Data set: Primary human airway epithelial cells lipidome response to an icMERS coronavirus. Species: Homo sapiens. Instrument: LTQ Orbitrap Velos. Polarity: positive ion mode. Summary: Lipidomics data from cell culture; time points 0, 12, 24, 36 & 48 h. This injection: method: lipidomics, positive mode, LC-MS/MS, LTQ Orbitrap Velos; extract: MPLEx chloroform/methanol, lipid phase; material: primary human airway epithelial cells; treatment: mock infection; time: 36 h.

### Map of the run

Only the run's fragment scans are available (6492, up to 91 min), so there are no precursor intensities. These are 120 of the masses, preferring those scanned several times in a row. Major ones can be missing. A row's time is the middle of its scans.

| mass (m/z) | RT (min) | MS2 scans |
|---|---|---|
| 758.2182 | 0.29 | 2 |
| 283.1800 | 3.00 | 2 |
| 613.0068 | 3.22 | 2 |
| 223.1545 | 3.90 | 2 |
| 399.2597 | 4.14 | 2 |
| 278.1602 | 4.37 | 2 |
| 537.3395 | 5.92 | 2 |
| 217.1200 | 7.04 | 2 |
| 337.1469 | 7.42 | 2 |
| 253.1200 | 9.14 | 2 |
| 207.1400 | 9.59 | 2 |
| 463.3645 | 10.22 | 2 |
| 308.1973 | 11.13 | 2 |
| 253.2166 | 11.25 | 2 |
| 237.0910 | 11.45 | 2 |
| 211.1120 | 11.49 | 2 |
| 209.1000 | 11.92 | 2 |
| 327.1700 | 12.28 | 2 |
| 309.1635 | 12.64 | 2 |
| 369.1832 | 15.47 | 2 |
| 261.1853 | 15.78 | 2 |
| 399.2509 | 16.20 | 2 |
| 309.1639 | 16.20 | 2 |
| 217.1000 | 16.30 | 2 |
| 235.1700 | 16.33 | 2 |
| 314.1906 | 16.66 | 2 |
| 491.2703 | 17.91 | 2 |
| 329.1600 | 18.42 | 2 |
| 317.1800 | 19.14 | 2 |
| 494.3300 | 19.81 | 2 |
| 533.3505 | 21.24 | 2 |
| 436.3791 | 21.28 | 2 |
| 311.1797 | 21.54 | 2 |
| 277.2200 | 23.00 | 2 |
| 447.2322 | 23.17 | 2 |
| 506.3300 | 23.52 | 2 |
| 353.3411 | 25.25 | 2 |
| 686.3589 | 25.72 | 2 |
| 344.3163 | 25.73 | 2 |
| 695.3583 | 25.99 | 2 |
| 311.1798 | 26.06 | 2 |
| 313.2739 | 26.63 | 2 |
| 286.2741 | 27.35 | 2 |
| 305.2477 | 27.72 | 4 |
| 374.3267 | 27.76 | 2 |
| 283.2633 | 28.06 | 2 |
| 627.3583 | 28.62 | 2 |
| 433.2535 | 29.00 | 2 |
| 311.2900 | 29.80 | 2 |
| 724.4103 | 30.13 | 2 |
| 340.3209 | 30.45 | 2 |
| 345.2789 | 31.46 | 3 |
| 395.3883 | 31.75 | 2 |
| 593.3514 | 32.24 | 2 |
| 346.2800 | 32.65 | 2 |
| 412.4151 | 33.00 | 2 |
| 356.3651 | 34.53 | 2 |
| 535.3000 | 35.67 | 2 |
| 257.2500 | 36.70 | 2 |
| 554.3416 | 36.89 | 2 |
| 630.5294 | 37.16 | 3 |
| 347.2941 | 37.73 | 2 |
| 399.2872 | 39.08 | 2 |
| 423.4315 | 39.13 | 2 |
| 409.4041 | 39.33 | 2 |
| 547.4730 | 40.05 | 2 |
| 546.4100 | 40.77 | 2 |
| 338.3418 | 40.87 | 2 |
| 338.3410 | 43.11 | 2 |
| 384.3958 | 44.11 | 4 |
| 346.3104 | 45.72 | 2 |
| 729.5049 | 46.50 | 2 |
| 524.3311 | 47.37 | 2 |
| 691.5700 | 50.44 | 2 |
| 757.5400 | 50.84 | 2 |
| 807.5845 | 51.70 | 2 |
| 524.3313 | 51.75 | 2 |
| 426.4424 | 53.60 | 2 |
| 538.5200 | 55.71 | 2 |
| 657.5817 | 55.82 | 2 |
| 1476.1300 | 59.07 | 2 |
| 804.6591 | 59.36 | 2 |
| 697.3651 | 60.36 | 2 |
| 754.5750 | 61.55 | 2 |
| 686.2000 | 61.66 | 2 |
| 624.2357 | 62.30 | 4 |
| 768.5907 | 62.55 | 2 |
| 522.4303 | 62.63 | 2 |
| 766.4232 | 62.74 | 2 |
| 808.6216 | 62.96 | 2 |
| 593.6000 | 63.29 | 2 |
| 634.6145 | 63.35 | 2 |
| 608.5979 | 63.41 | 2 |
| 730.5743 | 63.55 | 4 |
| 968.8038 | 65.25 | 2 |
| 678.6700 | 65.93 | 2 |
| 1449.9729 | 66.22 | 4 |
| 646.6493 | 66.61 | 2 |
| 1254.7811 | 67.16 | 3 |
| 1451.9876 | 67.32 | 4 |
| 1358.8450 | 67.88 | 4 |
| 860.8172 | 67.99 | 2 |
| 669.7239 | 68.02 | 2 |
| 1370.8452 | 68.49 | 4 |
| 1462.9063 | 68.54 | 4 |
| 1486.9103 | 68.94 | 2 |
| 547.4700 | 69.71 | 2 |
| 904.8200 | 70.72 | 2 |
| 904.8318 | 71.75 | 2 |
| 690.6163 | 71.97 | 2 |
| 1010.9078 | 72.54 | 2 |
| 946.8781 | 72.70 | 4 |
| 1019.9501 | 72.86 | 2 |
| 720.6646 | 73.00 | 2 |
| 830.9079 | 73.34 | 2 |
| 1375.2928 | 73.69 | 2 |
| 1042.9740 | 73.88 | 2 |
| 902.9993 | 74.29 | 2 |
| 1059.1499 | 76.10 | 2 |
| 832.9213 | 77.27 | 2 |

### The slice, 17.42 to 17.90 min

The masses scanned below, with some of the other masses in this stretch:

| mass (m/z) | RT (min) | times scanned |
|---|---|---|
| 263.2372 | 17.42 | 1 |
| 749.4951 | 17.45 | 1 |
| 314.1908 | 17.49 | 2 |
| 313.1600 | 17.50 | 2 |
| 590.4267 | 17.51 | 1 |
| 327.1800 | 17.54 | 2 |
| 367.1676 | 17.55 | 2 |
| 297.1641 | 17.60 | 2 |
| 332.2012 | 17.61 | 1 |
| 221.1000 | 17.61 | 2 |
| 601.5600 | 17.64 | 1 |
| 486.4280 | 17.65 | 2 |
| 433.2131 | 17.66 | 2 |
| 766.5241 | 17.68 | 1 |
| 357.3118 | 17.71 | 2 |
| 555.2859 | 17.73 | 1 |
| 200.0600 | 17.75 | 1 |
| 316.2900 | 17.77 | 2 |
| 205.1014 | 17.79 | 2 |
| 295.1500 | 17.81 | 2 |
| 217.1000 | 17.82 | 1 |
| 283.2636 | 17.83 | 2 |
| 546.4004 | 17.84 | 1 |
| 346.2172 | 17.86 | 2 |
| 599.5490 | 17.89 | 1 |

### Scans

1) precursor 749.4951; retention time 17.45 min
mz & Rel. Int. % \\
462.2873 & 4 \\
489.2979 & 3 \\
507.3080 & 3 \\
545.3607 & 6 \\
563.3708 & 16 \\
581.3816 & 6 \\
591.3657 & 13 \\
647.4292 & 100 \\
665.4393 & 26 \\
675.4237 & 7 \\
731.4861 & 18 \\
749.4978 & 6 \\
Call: Formula candidates: C41H69N2O10+ 0.45. Neutral losses: H2O to 731.4861.

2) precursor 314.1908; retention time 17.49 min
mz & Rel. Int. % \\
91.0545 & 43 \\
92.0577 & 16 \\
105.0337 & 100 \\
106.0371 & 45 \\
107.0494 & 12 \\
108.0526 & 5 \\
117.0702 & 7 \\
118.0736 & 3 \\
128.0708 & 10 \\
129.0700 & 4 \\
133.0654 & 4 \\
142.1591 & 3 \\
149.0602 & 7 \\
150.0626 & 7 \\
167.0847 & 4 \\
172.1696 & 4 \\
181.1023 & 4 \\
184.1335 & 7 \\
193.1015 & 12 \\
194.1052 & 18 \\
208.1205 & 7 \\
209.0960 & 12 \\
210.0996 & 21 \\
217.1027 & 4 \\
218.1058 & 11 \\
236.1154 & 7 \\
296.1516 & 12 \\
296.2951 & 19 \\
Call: Small ions: 128.0708 C6H10NO2+, 117.0702 C9H9+, 107.0494 C7H7O+, 91.0545 C7H7+. Commonly read as 91.0545 (benzyl or tropylium), though other structures fit.

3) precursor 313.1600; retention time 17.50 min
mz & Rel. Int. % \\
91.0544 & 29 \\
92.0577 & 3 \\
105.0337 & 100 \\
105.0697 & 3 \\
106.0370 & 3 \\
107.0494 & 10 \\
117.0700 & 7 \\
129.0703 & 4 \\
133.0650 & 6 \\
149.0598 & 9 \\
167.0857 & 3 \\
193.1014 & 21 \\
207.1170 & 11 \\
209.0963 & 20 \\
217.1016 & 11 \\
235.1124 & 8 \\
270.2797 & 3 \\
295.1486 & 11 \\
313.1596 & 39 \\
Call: Ion C23H21O+, likely [M+H]+ of C23H20O; structure open. (p = 0.86).
Fragment ions:
313.1596 C23H21O+ (precursor)
295.1486 C23H19+ (H2O lost)
235.1124 C17H15O+ (C6H6 lost)
217.1016 C17H13+ (C6H8O lost)
209.0963 C15H13O+ (C8H8 lost)
207.1170 C16H15+ (C7H6O lost)
193.1014 C15H13+ (C8H8O lost)
133.0650 C9H9O+ (C14H12 lost)
129.0703 C10H9+ (C13H12O lost)
117.0700 C9H9+ (C14H12O lost)
107.0494 C7H7O+
105.0337 C7H5O+
91.0544 C7H7+
Ranked candidates for C23H20O [M+H]+:
0.18 1,3,5-triphenylpent-2-en-1-one, O=C(C=C(CCc1ccccc1)c1ccccc1)c1ccccc1
0.08 2-benzyl-1,4-diphenylbut-3-en-1-one, O=C(c1ccccc1)C(C=Cc1ccccc1)Cc1ccccc1
0.03 [(2R,3R)-2,3-diphenylcyclobutyl]-phenylmethanone, O=C(c1ccccc1)C1CC(c2ccccc2)C1c1ccccc1
0.71 something else

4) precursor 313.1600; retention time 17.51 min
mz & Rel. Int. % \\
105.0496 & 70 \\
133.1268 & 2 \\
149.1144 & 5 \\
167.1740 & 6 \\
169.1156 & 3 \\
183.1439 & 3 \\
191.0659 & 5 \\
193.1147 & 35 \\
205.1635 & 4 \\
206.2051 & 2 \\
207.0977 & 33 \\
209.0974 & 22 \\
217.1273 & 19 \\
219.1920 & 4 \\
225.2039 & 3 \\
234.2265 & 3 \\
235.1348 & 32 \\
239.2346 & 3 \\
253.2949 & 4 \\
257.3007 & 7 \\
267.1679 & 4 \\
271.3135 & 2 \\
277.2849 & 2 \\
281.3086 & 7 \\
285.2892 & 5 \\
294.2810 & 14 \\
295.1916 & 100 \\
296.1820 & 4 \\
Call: The ion is C23H21O+. A better scan would help confirm this. Much of the strong signal is not assigned to this ion.

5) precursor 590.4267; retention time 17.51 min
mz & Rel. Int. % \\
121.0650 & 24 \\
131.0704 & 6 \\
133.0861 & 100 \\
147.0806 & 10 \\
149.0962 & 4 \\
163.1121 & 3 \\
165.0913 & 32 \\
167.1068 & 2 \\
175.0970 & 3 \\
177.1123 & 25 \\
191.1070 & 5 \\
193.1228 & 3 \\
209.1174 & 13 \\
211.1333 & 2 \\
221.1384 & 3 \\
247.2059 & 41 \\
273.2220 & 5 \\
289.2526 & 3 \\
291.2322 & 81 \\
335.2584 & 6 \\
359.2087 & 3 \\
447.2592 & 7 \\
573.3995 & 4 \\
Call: [M+NH4]+ of C31H56O9; a weak lead is CCCCCCCCCc1ccc(OCCOCCOCCOCCOCCOCCOCCOCCO)cc1 or something close to it. (p = 0.52).
Fragment ions:
573.3995 C31H57O9+ (NH3 lost)
447.2592 C22H39O9+ (C9H21N lost)
291.2322 C19H31O2+
273.2220 C19H29O+
247.2059 C17H27O+
209.1174 C12H17O3+
191.1070 C12H15O2+
165.0913 C10H13O2+
147.0806 C10H11O+
131.0704 C6H11O3+
121.0650 C8H9O+
Ranked candidates for C31H56O9 [M+NH4]+:
0.18 CCCCCCCCCc1ccc(OCCOCCOCCOCCOCCOCCOCCOCCO)cc1
0.06 CCCCCCC(C)(C)c1ccc(OCCOCCOCCOCCOCCOCCOCCOCCO)cc1
0.04 CCC(C)CCC(CC)c1ccc(OCCOCCOCCOCCOCCOCCOCCOCCO)cc1
0.04 CCCCC(CCCC)c1ccc(OCCOCCOCCOCCOCCOCCOCCOCCO)cc1
0.03 CCCCCC(C)(CC)c1ccc(OCCOCCOCCOCCOCCOCCOCCOCCO)cc1
0.65 something else

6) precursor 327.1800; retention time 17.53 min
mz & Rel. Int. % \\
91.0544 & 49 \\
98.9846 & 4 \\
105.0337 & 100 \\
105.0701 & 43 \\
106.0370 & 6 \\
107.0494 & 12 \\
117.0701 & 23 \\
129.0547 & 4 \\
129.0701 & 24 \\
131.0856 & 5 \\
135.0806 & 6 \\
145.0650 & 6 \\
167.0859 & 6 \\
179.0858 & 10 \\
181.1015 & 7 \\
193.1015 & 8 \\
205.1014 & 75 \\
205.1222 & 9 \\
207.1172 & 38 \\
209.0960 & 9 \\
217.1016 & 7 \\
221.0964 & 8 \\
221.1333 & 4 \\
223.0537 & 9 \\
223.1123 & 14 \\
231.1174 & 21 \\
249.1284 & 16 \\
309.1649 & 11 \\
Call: Formula candidates: C17H27O6+ 0.28. Small ions: 135.0806 C9H11O+, 131.0856 C10H11+, 117.0701 C9H9+, 107.0494 C7H7O+, 105.0701 C8H9+, 91.0544 C7H7+. Commonly read as 91.0544 (benzyl or tropylium), though other structures fit.

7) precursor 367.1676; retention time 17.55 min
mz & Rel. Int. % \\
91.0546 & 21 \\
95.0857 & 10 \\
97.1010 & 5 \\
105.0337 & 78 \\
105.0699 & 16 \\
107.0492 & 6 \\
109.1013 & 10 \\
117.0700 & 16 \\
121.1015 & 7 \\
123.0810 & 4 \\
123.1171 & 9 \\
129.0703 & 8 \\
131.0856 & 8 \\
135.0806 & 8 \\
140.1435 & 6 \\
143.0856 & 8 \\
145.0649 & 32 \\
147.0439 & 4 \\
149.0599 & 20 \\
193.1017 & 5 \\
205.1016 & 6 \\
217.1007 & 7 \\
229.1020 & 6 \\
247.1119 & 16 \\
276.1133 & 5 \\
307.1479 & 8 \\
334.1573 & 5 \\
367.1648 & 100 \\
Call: Tentative composition C21H23N2O4+. (p = 0.61).
Fragment ions:
367.1648 C21H23N2O4+ (precursor)
247.1119 C18H15O+ (C3H8N2O3 lost)
229.1020 C18H13+ (C3H10N2O4 lost)
217.1007 C17H13+ (C4H10N2O4 lost)
205.1016 C16H13+ (C5H10N2O4 lost)
193.1017 C15H13+ (C6H10N2O4 lost)
149.0599 C9H9O2+
147.0439 C9H7O2+
145.0649 C10H9O+
143.0856 C11H11+
135.0806 C9H11O+
131.0856 C10H11+
129.0703 C10H9+
123.1171 C9H15+
123.0810 C8H11O+
121.1015 C9H13+
117.0700 C9H9+
109.1013 C8H13+
107.0492 C7H7O+
105.0699 C8H9+
105.0337 C7H5O+
97.1010 C7H13+
95.0857 C7H11+
91.0546 C7H7+

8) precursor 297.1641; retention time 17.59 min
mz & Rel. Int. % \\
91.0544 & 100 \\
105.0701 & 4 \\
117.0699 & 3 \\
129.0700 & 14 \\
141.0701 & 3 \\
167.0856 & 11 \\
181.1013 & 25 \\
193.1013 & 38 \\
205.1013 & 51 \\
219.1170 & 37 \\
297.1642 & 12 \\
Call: The ion is C23H21+. (p = 0.94).
Fragment ions:
297.1642 C23H21+ (precursor)
219.1170 C17H15+ (C6H6 lost)
205.1013 C16H13+ (C7H8 lost)
193.1013 C15H13+ (C8H8 lost)
181.1013 C14H13+ (C9H8 lost)
167.0856 C13H11+ (C10H10 lost)
129.0700 C10H9+ (C13H12 lost)
91.0544 C7H7+

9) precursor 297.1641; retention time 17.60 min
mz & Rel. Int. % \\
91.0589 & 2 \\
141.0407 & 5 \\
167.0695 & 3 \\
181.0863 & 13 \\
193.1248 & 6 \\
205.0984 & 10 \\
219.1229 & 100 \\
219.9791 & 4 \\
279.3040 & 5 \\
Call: The ion is C23H21+. A better scan would help confirm this. Much of the strong signal is not assigned to this ion.

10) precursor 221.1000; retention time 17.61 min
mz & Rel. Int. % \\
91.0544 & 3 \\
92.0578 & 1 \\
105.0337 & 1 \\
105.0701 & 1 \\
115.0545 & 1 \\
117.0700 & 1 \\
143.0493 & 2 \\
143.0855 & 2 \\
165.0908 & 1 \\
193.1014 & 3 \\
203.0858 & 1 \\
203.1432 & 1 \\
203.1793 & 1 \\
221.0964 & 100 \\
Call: Small ions: 143.0855 C11H11+, 117.0700 C9H9+, 115.0545 C9H7+, 105.0701 C8H9+, 91.0544 C7H7+. Commonly read as 91.0544 (benzyl or tropylium), though other structures fit.

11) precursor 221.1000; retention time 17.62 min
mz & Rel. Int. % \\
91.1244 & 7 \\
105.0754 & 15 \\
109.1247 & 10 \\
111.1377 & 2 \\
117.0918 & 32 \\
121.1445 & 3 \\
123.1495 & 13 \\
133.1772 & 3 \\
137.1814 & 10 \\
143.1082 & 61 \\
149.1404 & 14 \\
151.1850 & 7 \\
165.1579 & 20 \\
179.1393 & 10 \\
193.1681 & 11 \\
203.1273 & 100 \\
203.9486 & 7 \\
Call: No annotation.

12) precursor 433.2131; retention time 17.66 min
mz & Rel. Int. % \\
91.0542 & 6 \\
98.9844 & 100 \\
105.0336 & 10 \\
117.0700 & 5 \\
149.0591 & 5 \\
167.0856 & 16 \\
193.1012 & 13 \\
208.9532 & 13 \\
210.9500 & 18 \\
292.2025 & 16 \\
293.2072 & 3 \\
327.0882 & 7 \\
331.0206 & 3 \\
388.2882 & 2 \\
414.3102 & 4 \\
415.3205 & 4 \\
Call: Small ions: 117.0700 C9H9+, 91.0542 C7H7+.

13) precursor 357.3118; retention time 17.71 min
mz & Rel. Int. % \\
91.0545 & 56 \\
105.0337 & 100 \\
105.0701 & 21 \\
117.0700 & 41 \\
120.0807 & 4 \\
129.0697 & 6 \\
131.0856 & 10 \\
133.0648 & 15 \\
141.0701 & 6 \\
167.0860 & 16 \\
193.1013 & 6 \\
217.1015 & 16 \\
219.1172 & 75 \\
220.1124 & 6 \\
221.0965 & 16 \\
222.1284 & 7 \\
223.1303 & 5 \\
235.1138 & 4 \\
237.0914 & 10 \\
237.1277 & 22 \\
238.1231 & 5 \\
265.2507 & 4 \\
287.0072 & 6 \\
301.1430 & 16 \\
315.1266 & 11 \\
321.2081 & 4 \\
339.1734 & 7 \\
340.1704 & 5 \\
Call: Small ions: 141.0701 C11H9+, 131.0856 C10H11+, 129.0697 C10H9+, 117.0700 C9H9+, 105.0701 C8H9+, 91.0545 C7H7+. Commonly read as 91.0545 (benzyl or tropylium), though other structures fit.

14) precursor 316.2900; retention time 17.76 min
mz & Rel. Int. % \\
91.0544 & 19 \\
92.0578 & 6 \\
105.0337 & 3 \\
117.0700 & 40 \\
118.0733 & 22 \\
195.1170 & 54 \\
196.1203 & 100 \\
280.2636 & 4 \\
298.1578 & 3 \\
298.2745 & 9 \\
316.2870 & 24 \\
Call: Small ions: 91.0544 C7H7+. Commonly read as 91.0544 (benzyl or tropylium), though other structures fit.

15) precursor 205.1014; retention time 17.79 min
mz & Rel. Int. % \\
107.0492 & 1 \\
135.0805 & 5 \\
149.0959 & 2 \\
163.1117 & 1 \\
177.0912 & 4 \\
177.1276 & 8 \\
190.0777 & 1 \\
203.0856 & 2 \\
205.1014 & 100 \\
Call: Tentative composition C16H13+. Another ion of the same compound would help confirm this.

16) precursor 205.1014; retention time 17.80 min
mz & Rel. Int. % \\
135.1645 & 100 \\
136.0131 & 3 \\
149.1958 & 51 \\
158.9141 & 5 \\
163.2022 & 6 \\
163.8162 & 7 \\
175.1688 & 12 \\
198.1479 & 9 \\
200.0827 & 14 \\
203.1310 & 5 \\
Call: Tentative composition C16H13+. Another ion of the same compound would help confirm this. Much of the strong signal is not assigned to this ion.

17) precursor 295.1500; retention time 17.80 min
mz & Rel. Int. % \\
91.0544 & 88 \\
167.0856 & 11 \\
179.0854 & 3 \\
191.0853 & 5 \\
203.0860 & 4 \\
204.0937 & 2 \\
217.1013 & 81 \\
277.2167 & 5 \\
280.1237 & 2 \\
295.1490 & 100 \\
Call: Tentative composition C23H19+. (p = 0.77).
Fragment ions:
295.1490 C23H19+ (precursor)
217.1013 C17H13+ (C6H6 lost)
203.0860 C16H11+ (C7H8 lost)
191.0853 C15H11+ (C8H8 lost)
167.0856 C13H11+ (C10H8 lost)
91.0544 C7H7+

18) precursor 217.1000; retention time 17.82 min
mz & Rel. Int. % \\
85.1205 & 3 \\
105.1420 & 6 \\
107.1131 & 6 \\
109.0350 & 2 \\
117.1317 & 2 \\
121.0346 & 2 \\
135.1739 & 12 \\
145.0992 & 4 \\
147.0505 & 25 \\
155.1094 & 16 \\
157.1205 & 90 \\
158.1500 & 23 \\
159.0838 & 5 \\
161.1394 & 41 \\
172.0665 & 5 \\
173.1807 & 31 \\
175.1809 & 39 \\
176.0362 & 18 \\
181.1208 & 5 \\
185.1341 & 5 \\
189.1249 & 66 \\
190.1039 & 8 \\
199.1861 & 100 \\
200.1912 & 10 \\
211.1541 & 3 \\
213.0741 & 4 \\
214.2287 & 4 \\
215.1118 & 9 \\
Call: Tentative composition C17H13+. May be an in-source fragment. Much of the strong signal is not assigned to this ion.

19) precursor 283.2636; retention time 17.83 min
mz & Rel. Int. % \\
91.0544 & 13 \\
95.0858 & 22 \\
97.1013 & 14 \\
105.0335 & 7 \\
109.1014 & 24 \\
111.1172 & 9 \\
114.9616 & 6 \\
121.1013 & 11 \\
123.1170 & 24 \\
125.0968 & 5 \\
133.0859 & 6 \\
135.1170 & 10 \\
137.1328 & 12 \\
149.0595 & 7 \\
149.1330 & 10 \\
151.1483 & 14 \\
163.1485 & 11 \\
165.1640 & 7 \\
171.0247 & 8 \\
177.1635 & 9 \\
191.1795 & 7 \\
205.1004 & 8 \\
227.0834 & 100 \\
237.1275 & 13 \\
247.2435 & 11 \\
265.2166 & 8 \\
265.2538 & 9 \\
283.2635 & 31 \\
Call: Ion C18H35O2+, likely [M+H]+ of C18H34O2; structure open. (p = 0.74).
Fragment ions:
283.2635 C18H35O2+ (precursor)
265.2538 C18H33O+ (H2O lost)
247.2435 C18H31+ (2 H2O lost)
165.1640 C12H21+ (C6H14O2 lost)
151.1483 C11H19+ (C7H16O2 lost)
149.1330 C11H17+
137.1328 C10H17+ (C8H18O2 lost)
135.1170 C10H15+
125.0968 C8H13O+ (C10H22O lost)
123.1170 C9H15+ (C9H20O2 lost)
121.1013 C9H13+
111.1172 C8H15+ (C10H20O2 lost)
109.1014 C8H13+ (C10H22O2 lost)
97.1013 C7H13+ (C11H22O2 lost)
95.0858 C7H11+ (C11H24O2 lost)
91.0544 C7H7+

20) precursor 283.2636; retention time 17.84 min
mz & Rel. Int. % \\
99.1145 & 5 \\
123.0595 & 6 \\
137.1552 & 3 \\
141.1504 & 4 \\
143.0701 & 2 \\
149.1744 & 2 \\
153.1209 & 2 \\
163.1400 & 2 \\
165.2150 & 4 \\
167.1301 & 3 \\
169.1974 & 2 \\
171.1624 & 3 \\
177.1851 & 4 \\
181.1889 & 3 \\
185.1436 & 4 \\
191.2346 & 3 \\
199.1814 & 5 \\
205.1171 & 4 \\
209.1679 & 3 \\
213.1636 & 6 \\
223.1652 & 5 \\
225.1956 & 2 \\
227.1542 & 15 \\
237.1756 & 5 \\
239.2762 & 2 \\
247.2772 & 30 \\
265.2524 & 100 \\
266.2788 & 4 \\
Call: Ion C18H35O2+, likely [M+H]+ of C18H34O2; structure open. (p = 0.91).
Fragment ions:
265.2524 C18H33O+ (H2O lost)

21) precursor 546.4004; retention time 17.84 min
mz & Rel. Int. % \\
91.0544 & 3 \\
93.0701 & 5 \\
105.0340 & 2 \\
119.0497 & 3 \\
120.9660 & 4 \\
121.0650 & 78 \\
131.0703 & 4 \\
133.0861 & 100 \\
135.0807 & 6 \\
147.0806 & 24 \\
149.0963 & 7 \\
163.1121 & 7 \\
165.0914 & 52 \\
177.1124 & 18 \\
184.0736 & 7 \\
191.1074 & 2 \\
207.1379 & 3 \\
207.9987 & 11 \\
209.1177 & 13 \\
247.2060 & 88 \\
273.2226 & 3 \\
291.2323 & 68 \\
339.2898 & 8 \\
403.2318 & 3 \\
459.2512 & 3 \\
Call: [M+NH4]+ of C29H52O8; a weak lead is CCCCCCCCCc1ccc(OCCOCCOCCOCCOCCOCCOCCO)cc1 or something close to it. (p = 0.51).
Fragment ions:
339.2898 C21H39O3+
291.2323 C19H31O2+
247.2060 C17H27O+
209.1177 C12H17O3+
165.0914 C10H13O2+
163.1121 C11H15O+
149.0963 C10H13O+
147.0806 C10H11O+
135.0807 C9H11O+
121.0650 C8H9O+
93.0701 C7H9+
Ranked candidates for C29H52O8 [M+NH4]+:
0.13 CCCCCCCCCc1ccc(OCCOCCOCCOCCOCCOCCOCCO)cc1
0.13 CCCCCCC(C)(C)c1ccc(OCCOCCOCCOCCOCCOCCOCCO)cc1
0.74 something else

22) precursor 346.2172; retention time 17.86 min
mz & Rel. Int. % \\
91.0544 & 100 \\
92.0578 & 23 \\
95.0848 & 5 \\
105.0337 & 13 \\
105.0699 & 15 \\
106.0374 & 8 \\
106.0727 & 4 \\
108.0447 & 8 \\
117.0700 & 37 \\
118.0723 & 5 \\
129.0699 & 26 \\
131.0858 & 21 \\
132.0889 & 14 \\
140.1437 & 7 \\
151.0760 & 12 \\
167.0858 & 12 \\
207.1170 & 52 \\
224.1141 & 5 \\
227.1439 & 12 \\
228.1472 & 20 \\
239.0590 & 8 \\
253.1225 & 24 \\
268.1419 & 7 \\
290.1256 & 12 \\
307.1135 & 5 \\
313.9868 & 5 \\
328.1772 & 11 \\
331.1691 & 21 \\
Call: Tentative composition C24H28NO+. (p = 0.63).
Fragment ions:
227.1439 C16H19O+ (C8H9N lost)
207.1170 C16H15+ (C8H13NO lost)
167.0858 C13H11+ (C11H17NO lost)
131.0858 C10H11+
129.0699 C10H9+
117.0700 C9H9+
105.0699 C8H9+
105.0337 C7H5O+
95.0848 C7H11+
91.0544 C7H7+

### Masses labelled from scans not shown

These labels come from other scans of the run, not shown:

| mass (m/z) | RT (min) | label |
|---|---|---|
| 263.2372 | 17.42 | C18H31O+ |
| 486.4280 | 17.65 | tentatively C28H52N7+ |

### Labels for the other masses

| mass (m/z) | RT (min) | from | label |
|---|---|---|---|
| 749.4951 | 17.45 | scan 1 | unknown |
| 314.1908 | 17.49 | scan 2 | unknown |
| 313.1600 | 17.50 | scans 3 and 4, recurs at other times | probably C23H20O [M+H]+ (perhaps background, or a peak's tail) |
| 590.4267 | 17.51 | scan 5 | tentatively CCCCCCCCCc1ccc(OCCOCCOCCOCCOCCOCCOCCOCCO)cc1 or an isomer, C31H56O9 [M+NH4]+, usually a lab contaminant |
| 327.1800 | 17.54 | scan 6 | unknown |
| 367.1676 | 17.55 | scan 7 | tentatively C21H23N2O4+ |
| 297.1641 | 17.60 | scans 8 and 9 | C23H21+ |
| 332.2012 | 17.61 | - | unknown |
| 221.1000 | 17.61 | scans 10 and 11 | unknown |
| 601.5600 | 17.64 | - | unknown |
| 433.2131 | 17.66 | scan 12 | unknown |
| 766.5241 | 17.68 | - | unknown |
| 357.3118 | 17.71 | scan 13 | unknown |
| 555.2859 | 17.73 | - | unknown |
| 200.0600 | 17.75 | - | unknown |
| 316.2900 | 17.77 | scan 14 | unknown |
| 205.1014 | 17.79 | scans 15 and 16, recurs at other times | tentatively C16H13+ (perhaps background, or a peak's tail) |
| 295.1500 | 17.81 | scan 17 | tentatively C23H19+ |
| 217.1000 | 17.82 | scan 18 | tentatively C17H13+ (the spectrum may be mixed) |
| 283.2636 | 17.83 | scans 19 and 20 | probably C18H34O2 [M+H]+ |
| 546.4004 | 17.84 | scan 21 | tentatively CCCCCCCCCc1ccc(OCCOCCOCCOCCOCCOCCOCCO)cc1 or an isomer, C29H52O8 [M+NH4]+, usually a lab contaminant |
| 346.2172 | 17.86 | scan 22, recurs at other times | tentatively C24H28NO+ (perhaps background, or a peak's tail) |
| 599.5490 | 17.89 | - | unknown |